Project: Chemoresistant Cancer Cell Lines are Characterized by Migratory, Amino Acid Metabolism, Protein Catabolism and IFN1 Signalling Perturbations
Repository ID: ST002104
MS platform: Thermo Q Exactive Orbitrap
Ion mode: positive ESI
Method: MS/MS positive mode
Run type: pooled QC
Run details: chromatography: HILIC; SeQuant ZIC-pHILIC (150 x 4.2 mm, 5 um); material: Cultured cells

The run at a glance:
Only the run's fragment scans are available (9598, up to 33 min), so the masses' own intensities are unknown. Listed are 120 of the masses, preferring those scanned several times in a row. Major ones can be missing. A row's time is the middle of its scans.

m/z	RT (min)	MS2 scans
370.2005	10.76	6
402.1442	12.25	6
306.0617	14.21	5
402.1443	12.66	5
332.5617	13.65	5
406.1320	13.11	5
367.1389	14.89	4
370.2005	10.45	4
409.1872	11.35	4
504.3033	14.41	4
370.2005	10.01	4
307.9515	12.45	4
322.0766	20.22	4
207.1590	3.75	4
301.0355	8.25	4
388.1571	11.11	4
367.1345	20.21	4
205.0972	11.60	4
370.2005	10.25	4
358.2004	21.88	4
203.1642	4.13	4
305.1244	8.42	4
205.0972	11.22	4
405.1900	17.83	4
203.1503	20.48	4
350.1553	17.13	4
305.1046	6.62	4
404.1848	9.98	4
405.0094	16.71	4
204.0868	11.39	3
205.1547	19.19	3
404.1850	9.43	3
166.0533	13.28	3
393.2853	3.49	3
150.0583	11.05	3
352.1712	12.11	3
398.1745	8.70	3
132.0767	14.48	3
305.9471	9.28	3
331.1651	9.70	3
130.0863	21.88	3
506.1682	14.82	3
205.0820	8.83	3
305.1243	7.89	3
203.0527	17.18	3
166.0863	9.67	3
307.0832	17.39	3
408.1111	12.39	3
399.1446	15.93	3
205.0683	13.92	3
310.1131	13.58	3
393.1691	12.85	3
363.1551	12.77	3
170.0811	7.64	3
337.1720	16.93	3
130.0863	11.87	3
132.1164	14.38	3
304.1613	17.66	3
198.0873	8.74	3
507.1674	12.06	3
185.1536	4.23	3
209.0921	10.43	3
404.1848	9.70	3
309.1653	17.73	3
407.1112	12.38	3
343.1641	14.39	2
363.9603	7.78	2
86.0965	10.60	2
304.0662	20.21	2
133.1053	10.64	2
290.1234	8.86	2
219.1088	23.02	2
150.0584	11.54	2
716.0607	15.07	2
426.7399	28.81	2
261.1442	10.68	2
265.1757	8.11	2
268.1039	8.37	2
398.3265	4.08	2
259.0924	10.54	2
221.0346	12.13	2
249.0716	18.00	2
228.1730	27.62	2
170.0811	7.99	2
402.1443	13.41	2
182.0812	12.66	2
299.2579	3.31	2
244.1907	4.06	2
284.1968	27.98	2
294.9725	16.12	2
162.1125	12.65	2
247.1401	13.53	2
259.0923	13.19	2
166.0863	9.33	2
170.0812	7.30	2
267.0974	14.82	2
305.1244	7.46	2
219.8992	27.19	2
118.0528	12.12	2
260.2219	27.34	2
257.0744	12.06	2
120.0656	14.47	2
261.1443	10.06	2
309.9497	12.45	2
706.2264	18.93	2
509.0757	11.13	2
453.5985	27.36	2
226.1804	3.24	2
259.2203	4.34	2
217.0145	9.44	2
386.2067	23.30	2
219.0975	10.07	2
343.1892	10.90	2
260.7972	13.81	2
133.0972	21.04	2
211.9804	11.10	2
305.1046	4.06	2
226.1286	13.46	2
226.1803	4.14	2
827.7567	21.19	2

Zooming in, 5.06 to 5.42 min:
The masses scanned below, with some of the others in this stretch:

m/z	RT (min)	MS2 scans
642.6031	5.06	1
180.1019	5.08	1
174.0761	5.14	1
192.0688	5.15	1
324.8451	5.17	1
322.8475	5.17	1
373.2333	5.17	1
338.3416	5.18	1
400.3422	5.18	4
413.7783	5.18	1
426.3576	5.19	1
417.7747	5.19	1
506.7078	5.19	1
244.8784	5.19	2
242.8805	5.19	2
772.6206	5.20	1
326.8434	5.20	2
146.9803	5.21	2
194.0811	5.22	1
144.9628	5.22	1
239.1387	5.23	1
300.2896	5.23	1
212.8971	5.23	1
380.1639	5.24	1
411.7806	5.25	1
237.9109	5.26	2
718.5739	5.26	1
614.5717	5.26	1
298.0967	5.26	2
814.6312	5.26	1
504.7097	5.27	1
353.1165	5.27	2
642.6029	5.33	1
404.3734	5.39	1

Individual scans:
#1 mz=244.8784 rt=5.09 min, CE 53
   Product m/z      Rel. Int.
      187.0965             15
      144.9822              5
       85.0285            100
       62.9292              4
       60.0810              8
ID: No annotation.

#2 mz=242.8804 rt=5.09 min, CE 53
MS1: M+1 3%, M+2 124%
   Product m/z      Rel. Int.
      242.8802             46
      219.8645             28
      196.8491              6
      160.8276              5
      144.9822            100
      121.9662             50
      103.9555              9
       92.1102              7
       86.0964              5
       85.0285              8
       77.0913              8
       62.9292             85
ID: Likely inorganic or metal-containing ion.

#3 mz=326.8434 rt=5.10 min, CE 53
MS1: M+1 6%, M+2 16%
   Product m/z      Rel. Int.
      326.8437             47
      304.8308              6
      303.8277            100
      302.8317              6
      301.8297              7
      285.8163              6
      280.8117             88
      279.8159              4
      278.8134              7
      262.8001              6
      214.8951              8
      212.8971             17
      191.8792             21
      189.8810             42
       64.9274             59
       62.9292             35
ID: Likely inorganic or metal-containing ion.

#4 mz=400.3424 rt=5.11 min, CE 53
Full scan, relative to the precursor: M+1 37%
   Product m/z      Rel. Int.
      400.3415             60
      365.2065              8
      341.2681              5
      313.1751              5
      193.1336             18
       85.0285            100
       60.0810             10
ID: Fragments are those of a acylcarnitine. Mass fits CAR 16:0, C23H45NO4, as [M+H]+.
Assigned peaks: m/z 60.0810 C3H10N+; m/z 85.0285 C4H5O2+; m/z 341.2681 C20H37O4+ (C3H9N lost); m/z 400.3415 C23H46NO4+ (precursor)

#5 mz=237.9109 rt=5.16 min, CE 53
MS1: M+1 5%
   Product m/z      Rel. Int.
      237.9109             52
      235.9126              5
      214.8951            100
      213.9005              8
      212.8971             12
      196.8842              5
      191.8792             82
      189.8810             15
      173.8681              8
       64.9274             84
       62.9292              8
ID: Likely inorganic or metal-containing ion.

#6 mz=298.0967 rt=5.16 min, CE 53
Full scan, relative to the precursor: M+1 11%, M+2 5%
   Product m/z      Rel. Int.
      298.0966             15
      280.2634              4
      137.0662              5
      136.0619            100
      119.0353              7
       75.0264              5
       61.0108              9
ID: Putatively 5'-methylthioadenosine (C11H15N5O3S, [M+H]+): CSCC1OC(n2cnc3c(N)ncnc32)C(O)C1O. Compound class: 5-deoxyribonucleosides.
Assigned peaks: m/z 61.0108 C2H5S+; m/z 75.0264 C3H7S+; m/z 119.0353 C5H3N4+ (C6H13NO3S lost); m/z 136.0619 C5H6N5+ protonated adenine; m/z 298.0966 C11H16N5O3S+ (precursor)

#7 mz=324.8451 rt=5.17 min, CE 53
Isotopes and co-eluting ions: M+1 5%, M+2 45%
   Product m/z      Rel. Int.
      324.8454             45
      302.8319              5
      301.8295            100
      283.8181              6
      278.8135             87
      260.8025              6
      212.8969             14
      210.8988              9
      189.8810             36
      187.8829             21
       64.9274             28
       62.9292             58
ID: Likely inorganic or metal-containing ion.

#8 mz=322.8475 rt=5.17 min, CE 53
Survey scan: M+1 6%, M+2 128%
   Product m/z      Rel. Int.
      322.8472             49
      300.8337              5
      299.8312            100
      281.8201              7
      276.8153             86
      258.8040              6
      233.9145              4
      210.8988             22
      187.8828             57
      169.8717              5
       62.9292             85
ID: Likely inorganic or metal-containing ion.

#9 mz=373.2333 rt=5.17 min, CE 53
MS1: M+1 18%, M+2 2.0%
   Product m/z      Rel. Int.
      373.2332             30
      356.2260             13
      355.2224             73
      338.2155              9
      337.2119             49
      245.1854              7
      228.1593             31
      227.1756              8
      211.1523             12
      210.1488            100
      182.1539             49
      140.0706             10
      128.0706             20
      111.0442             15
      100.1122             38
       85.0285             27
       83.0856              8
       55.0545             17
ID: Composition C18H33N2O6+; not identified further.
Assigned peaks: m/z 55.0545 C4H7+; m/z 83.0856 C6H11+; m/z 85.0285 C4H5O2+; m/z 100.1122 C6H14N+; m/z 111.0442 C6H7O2+; m/z 128.0706 C6H10NO2+; m/z 140.0706 C7H10NO2+; m/z 182.1539 C11H20NO+ (C7H13NO5 lost); m/z 210.1488 C12H20NO2+ (C6H13NO4 lost); m/z 227.1756 C12H23N2O2+ (C6H10O4 lost); m/z 228.1593 C12H22NO3+ (C6H11NO3 lost); m/z 245.1854 C12H25N2O3+ (C6H8O3 lost); m/z 337.2119 C18H29N2O4+ (2 H2O lost); m/z 355.2224 C18H31N2O5+ (H2O lost); m/z 373.2332 C18H33N2O6+ (precursor)

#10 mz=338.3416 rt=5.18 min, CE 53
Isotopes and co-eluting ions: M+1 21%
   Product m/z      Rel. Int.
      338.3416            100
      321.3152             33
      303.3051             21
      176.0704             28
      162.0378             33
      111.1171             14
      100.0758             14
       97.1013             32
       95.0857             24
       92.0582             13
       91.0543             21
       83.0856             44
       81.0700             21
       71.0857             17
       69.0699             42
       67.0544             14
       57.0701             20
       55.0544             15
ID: Likely the lipid FA 22:1 amide (C22H43NO, [M+H]+).
Assigned peaks: m/z 55.0544 C4H7+; m/z 57.0701 C4H9+; m/z 67.0544 C5H7+; m/z 69.0699 C5H9+; m/z 71.0857 C5H11+; m/z 81.0700 C6H9+; m/z 83.0856 C6H11+; m/z 91.0543 C7H7+; m/z 95.0857 C7H11+; m/z 97.1013 C7H13+; m/z 100.0758 C5H10NO+; m/z 111.1171 C8H15+; m/z 303.3051 C22H39+ (H2O + NH3 lost); m/z 321.3152 C22H41O+ (NH3 lost); m/z 338.3416 C22H44NO+ (precursor)

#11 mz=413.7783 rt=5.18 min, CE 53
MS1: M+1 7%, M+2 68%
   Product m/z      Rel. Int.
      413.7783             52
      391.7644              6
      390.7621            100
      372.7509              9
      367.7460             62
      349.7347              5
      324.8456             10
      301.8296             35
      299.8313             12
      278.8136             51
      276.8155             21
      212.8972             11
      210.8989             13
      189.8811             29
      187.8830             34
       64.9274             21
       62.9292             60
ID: Likely inorganic or metal-containing ion.

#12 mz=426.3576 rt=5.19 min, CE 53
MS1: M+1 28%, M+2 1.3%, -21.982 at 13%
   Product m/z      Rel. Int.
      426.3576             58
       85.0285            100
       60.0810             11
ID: Composition C25H48NO4+; not identified further.
Assigned peaks: m/z 60.0810 C3H10N+; m/z 85.0285 C4H5O2+; m/z 426.3576 C25H48NO4+ (precursor)

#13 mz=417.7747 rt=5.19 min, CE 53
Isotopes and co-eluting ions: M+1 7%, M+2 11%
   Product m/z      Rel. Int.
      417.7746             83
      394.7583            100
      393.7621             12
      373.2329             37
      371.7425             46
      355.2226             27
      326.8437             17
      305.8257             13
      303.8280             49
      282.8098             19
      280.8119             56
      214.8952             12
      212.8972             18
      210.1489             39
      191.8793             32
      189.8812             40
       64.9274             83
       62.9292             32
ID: Likely inorganic or metal-containing ion.

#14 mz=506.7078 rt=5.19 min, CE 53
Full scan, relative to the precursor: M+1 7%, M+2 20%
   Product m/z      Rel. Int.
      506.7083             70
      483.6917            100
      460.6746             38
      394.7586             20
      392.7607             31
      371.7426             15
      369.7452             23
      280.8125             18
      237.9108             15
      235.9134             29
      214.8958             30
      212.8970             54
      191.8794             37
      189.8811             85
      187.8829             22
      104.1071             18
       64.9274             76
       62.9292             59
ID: Likely inorganic or metal-containing ion.

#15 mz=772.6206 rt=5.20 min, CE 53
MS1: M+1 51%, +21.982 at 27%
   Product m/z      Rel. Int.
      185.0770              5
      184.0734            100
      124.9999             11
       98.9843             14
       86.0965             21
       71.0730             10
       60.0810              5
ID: [M+H]+ of PC O-36:2, C44H86NO7P (rule-based lipid annotation).
Assigned peaks: m/z 60.0810 C3H10N+; m/z 86.0965 C5H12N+; m/z 98.9843 H4O4P+; m/z 124.9999 C2H6O4P+; m/z 184.0734 C5H15NO4P+

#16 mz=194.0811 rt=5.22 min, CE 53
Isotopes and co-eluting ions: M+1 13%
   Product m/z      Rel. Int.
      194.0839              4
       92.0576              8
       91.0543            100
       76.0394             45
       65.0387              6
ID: [M+H]+, C10H11NO3, c1(CC(O)=NCC(=O)O)ccccc1, Phenylacetylglycine [level 2].
Assigned peaks: m/z 76.0394 C2H6NO2+ (C8H6O lost); m/z 91.0543 C7H7+ benzyl/tropylium

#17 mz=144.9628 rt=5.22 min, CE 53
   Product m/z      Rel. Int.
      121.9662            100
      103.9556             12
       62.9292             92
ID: Likely inorganic or metal-containing ion. The spectrum may be mixed.

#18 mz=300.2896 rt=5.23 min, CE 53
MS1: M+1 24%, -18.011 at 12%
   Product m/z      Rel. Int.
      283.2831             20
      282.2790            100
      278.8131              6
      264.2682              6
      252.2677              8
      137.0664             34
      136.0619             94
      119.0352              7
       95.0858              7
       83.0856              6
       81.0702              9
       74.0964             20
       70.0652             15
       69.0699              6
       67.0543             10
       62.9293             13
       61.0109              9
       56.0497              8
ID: Composition C18H38NO2+; not identified further. Some main peaks are unassigned, so the spectrum may be mixed.

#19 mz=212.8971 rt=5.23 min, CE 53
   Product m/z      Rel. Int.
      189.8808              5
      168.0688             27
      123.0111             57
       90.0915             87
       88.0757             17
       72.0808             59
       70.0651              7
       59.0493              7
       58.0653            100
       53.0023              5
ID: Unassigned. The spectrum may be mixed.

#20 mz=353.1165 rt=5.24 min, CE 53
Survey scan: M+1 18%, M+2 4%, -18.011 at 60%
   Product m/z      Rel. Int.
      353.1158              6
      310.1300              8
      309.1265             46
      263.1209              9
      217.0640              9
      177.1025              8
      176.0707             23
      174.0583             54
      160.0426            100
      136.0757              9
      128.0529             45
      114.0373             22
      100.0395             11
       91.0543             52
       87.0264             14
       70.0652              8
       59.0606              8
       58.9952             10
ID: Tentatively Benzylpenicilloic acid, CC1(C)SC(C(NC(=O)Cc2ccccc2)C(=O)O)NC1C(=O)O (C16H20N2O5S, [M+H]+). Class: Carboxylic acids and derivatives.
Assigned peaks: m/z 58.9952 C2H3S+; m/z 59.0606 C2H7N2+; m/z 70.0652 C4H8N+; m/z 87.0264 C4H7S+; m/z 91.0543 C7H7+; m/z 100.0395 C4H6NO2+; m/z 114.0373 C5H8NS+; m/z 128.0529 C6H10NS+; m/z 136.0757 C8H10NO+; m/z 160.0426 C6H10NO2S+ (C10H11NO3 lost); m/z 174.0583 C7H12NO2S+ (C9H9NO3 lost); m/z 176.0707 C10H10NO2+ (C6H11NO3S lost); m/z 177.1025 C10H13N2O+ (C6H8O4S lost); m/z 217.0640 C8H13N2O3S+ (C8H8O2 lost); m/z 263.1209 C14H19N2OS+ (C2H2O4 lost); m/z 309.1265 C15H21N2O3S+ (CO2 lost); m/z 353.1158 C16H21N2O5S+ (precursor)
Candidates for C16H20N2O5S [M+H]+, with the chance of each: Benzylpenicilloic acid, CC1(C)SC(C(NC(=O)Cc2ccccc2)C(=O)O)NC1C(=O)O 0.69; CC1(C)C(C(=O)O)N2C(=O)C(NC(=O)Cc3ccccc3)C2[SH]1O 0.07; something else 0.24

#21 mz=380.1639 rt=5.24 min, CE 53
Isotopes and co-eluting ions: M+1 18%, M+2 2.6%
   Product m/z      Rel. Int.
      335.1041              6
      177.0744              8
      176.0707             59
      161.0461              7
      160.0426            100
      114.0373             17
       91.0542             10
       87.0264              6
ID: Formula candidates: C18H26N3O4S+, score 0.87. If right, neutral C18H25N3O4S, [M+H]+. If C18H26N3O4S+: fragment formulas: 176.0707 C10H10NO2+, 160.0426 C6H10NO2S+, 114.0373 C5H8NS+, 91.0542 C7H7+, 87.0264 C4H7S+.

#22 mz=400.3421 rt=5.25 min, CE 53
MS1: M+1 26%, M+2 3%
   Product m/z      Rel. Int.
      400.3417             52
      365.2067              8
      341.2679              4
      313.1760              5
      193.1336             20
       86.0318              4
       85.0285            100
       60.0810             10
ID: Fragments are those of a acylcarnitine. Mass fits CAR 16:0, C23H45NO4, as [M+H]+. Branching and the place of the chain on the backbone are not determined.
Assigned peaks: m/z 60.0810 C3H10N+; m/z 85.0285 C4H5O2+; m/z 341.2679 C20H37O4+ (C3H9N lost); m/z 400.3417 C23H46NO4+ (precursor)

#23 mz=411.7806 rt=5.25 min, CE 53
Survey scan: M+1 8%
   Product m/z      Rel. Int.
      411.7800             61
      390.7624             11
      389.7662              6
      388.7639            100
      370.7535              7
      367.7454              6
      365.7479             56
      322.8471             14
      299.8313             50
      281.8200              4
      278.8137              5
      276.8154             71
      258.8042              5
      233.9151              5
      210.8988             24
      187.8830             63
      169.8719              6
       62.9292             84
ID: Likely inorganic or metal-containing ion.

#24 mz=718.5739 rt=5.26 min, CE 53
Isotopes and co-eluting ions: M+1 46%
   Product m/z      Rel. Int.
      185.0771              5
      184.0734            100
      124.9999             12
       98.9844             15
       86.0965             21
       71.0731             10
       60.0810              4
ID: Lipid: PC O-32:1 (C40H80NO7P, [M+H]+).
Assigned peaks: m/z 60.0810 C3H10N+; m/z 86.0965 C5H12N+; m/z 98.9844 H4O4P+; m/z 124.9999 C2H6O4P+; m/z 184.0734 C5H15NO4P+

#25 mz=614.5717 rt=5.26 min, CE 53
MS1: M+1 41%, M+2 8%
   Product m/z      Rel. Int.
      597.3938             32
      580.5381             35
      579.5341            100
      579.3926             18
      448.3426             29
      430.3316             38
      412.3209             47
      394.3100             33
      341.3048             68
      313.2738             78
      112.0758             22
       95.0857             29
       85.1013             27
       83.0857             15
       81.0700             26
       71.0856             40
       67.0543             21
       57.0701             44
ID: Composition C37H76NO5+; not identified further. Class: Glycerolipids.
Assigned peaks: m/z 57.0701 C4H9+; m/z 67.0543 C5H7+; m/z 71.0856 C5H11+; m/z 81.0700 C6H9+; m/z 83.0857 C6H11+; m/z 85.1013 C6H13+; m/z 95.0857 C7H11+; m/z 313.2738 C19H37O3+; m/z 341.3048 C21H41O3+; m/z 579.5341 C37H71O4+ (H2O + NH3 lost)

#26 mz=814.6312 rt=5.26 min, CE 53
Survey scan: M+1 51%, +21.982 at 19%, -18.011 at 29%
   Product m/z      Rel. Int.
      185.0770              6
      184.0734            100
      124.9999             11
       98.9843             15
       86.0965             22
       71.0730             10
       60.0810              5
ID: phosphatidylcholine; PC 38:2; C46H88NO8P; [M+H]+.
Assigned peaks: m/z 60.0810 C3H10N+; m/z 86.0965 C5H12N+; m/z 98.9843 H4O4P+; m/z 124.9999 C2H6O4P+; m/z 184.0734 C5H15NO4P+

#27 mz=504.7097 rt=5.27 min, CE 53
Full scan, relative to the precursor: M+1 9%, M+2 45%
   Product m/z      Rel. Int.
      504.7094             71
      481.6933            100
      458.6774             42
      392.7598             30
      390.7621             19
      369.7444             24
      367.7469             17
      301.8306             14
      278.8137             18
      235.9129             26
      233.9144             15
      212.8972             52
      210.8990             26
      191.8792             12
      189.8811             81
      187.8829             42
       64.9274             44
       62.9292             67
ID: Likely inorganic or metal-containing ion.

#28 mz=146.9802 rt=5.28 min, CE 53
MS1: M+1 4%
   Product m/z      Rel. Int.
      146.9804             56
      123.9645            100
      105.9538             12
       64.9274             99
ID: Likely inorganic or metal-containing ion.

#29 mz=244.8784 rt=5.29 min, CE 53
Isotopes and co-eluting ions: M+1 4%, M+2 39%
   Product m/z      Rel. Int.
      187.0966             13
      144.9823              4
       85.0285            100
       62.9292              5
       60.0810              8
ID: No confident match or formula.

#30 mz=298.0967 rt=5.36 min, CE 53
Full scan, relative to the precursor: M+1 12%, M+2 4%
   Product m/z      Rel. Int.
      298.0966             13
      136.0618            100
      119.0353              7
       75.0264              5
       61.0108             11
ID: C11H15N5O3S, seen as [M+H]+. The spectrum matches 5'-methylthioadenosine, c1nc(N)c2ncn(C3OC(CSC)C(O)C3O)c2n1 (MSI level 2). Belongs to 5-deoxyribonucleosides.
Assigned peaks: m/z 61.0108 C2H5S+; m/z 75.0264 C3H7S+; m/z 119.0353 C5H3N4+ (C6H13NO3S lost); m/z 136.0618 C5H6N5+ protonated adenine; m/z 298.0966 C11H16N5O3S+ (precursor)

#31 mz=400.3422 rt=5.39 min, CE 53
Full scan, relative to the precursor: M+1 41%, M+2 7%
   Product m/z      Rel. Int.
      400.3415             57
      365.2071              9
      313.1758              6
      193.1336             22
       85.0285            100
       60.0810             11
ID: Lipid: CAR 16:0 (C23H45NO4, [M+H]+).
Assigned peaks: m/z 60.0810 C3H10N+; m/z 85.0285 C4H5O2+; m/z 400.3415 C23H46NO4+ (precursor)

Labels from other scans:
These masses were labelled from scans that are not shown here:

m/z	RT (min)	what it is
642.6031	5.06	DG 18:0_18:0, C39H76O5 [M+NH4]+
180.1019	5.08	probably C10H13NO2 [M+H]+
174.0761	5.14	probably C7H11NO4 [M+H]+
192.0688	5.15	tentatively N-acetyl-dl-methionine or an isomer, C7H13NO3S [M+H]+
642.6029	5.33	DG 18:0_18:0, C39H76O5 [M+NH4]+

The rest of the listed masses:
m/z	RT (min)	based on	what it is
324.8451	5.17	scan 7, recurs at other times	probably an inorganic or metal-containing ion (perhaps background, or a peak's tail)
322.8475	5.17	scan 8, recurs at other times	probably an inorganic or metal-containing ion (perhaps background, or a peak's tail)
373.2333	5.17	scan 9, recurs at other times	C18H33N2O6+ (perhaps background, or a peak's tail)
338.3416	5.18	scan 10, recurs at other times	likely FA 22:1 amide, C22H43NO [M+H]+, usually a lab contaminant (perhaps background, or a peak's tail)
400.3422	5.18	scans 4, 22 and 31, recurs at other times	CAR 16:0, C23H45NO4 [M+H]+ (perhaps background, or a peak's tail)
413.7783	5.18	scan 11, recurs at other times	probably an inorganic or metal-containing ion (perhaps background, or a peak's tail)
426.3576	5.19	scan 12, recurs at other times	C25H48NO4+ (perhaps background, or a peak's tail)
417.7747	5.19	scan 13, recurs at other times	probably an inorganic or metal-containing ion (perhaps background, or a peak's tail)
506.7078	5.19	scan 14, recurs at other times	probably an inorganic or metal-containing ion (perhaps background, or a peak's tail)
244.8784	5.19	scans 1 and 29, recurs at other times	unknown (perhaps background, or a peak's tail)
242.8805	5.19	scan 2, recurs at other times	probably an inorganic or metal-containing ion (perhaps background, or a peak's tail)
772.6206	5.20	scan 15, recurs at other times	PC O-36:2, C44H86NO7P [M+H]+ (perhaps background, or a peak's tail)
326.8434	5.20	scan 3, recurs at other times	probably an inorganic or metal-containing ion (perhaps background, or a peak's tail)
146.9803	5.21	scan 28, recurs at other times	probably an inorganic or metal-containing ion (perhaps background, or a peak's tail)
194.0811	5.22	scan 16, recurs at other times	putatively Phenylacetylglycine, C10H11NO3 [M+H]+ (perhaps background, or a peak's tail)
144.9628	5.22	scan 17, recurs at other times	probably an inorganic or metal-containing ion (perhaps background, or a peak's tail)
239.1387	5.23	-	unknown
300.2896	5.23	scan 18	probably C18H38NO2+ (the spectrum may be mixed)
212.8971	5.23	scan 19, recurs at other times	unknown (perhaps background, or a peak's tail)
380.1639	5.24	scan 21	unknown
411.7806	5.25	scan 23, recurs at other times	probably an inorganic or metal-containing ion (perhaps background, or a peak's tail)
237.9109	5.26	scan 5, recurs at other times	probably an inorganic or metal-containing ion (perhaps background, or a peak's tail)
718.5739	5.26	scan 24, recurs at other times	PC O-32:1, C40H80NO7P [M+H]+ (perhaps background, or a peak's tail)
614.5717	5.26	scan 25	C37H76NO5+
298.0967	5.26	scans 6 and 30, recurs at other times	putatively 5'-methylthioadenosine, C11H15N5O3S [M+H]+ (perhaps background, or a peak's tail)
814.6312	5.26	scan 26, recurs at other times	PC 38:2, C46H88NO8P [M+H]+ (perhaps background, or a peak's tail)
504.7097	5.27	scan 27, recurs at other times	probably an inorganic or metal-containing ion (perhaps background, or a peak's tail)
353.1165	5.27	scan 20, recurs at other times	tentatively Benzylpenicilloic acid, C16H20N2O5S [M+H]+ (perhaps background, or a peak's tail)
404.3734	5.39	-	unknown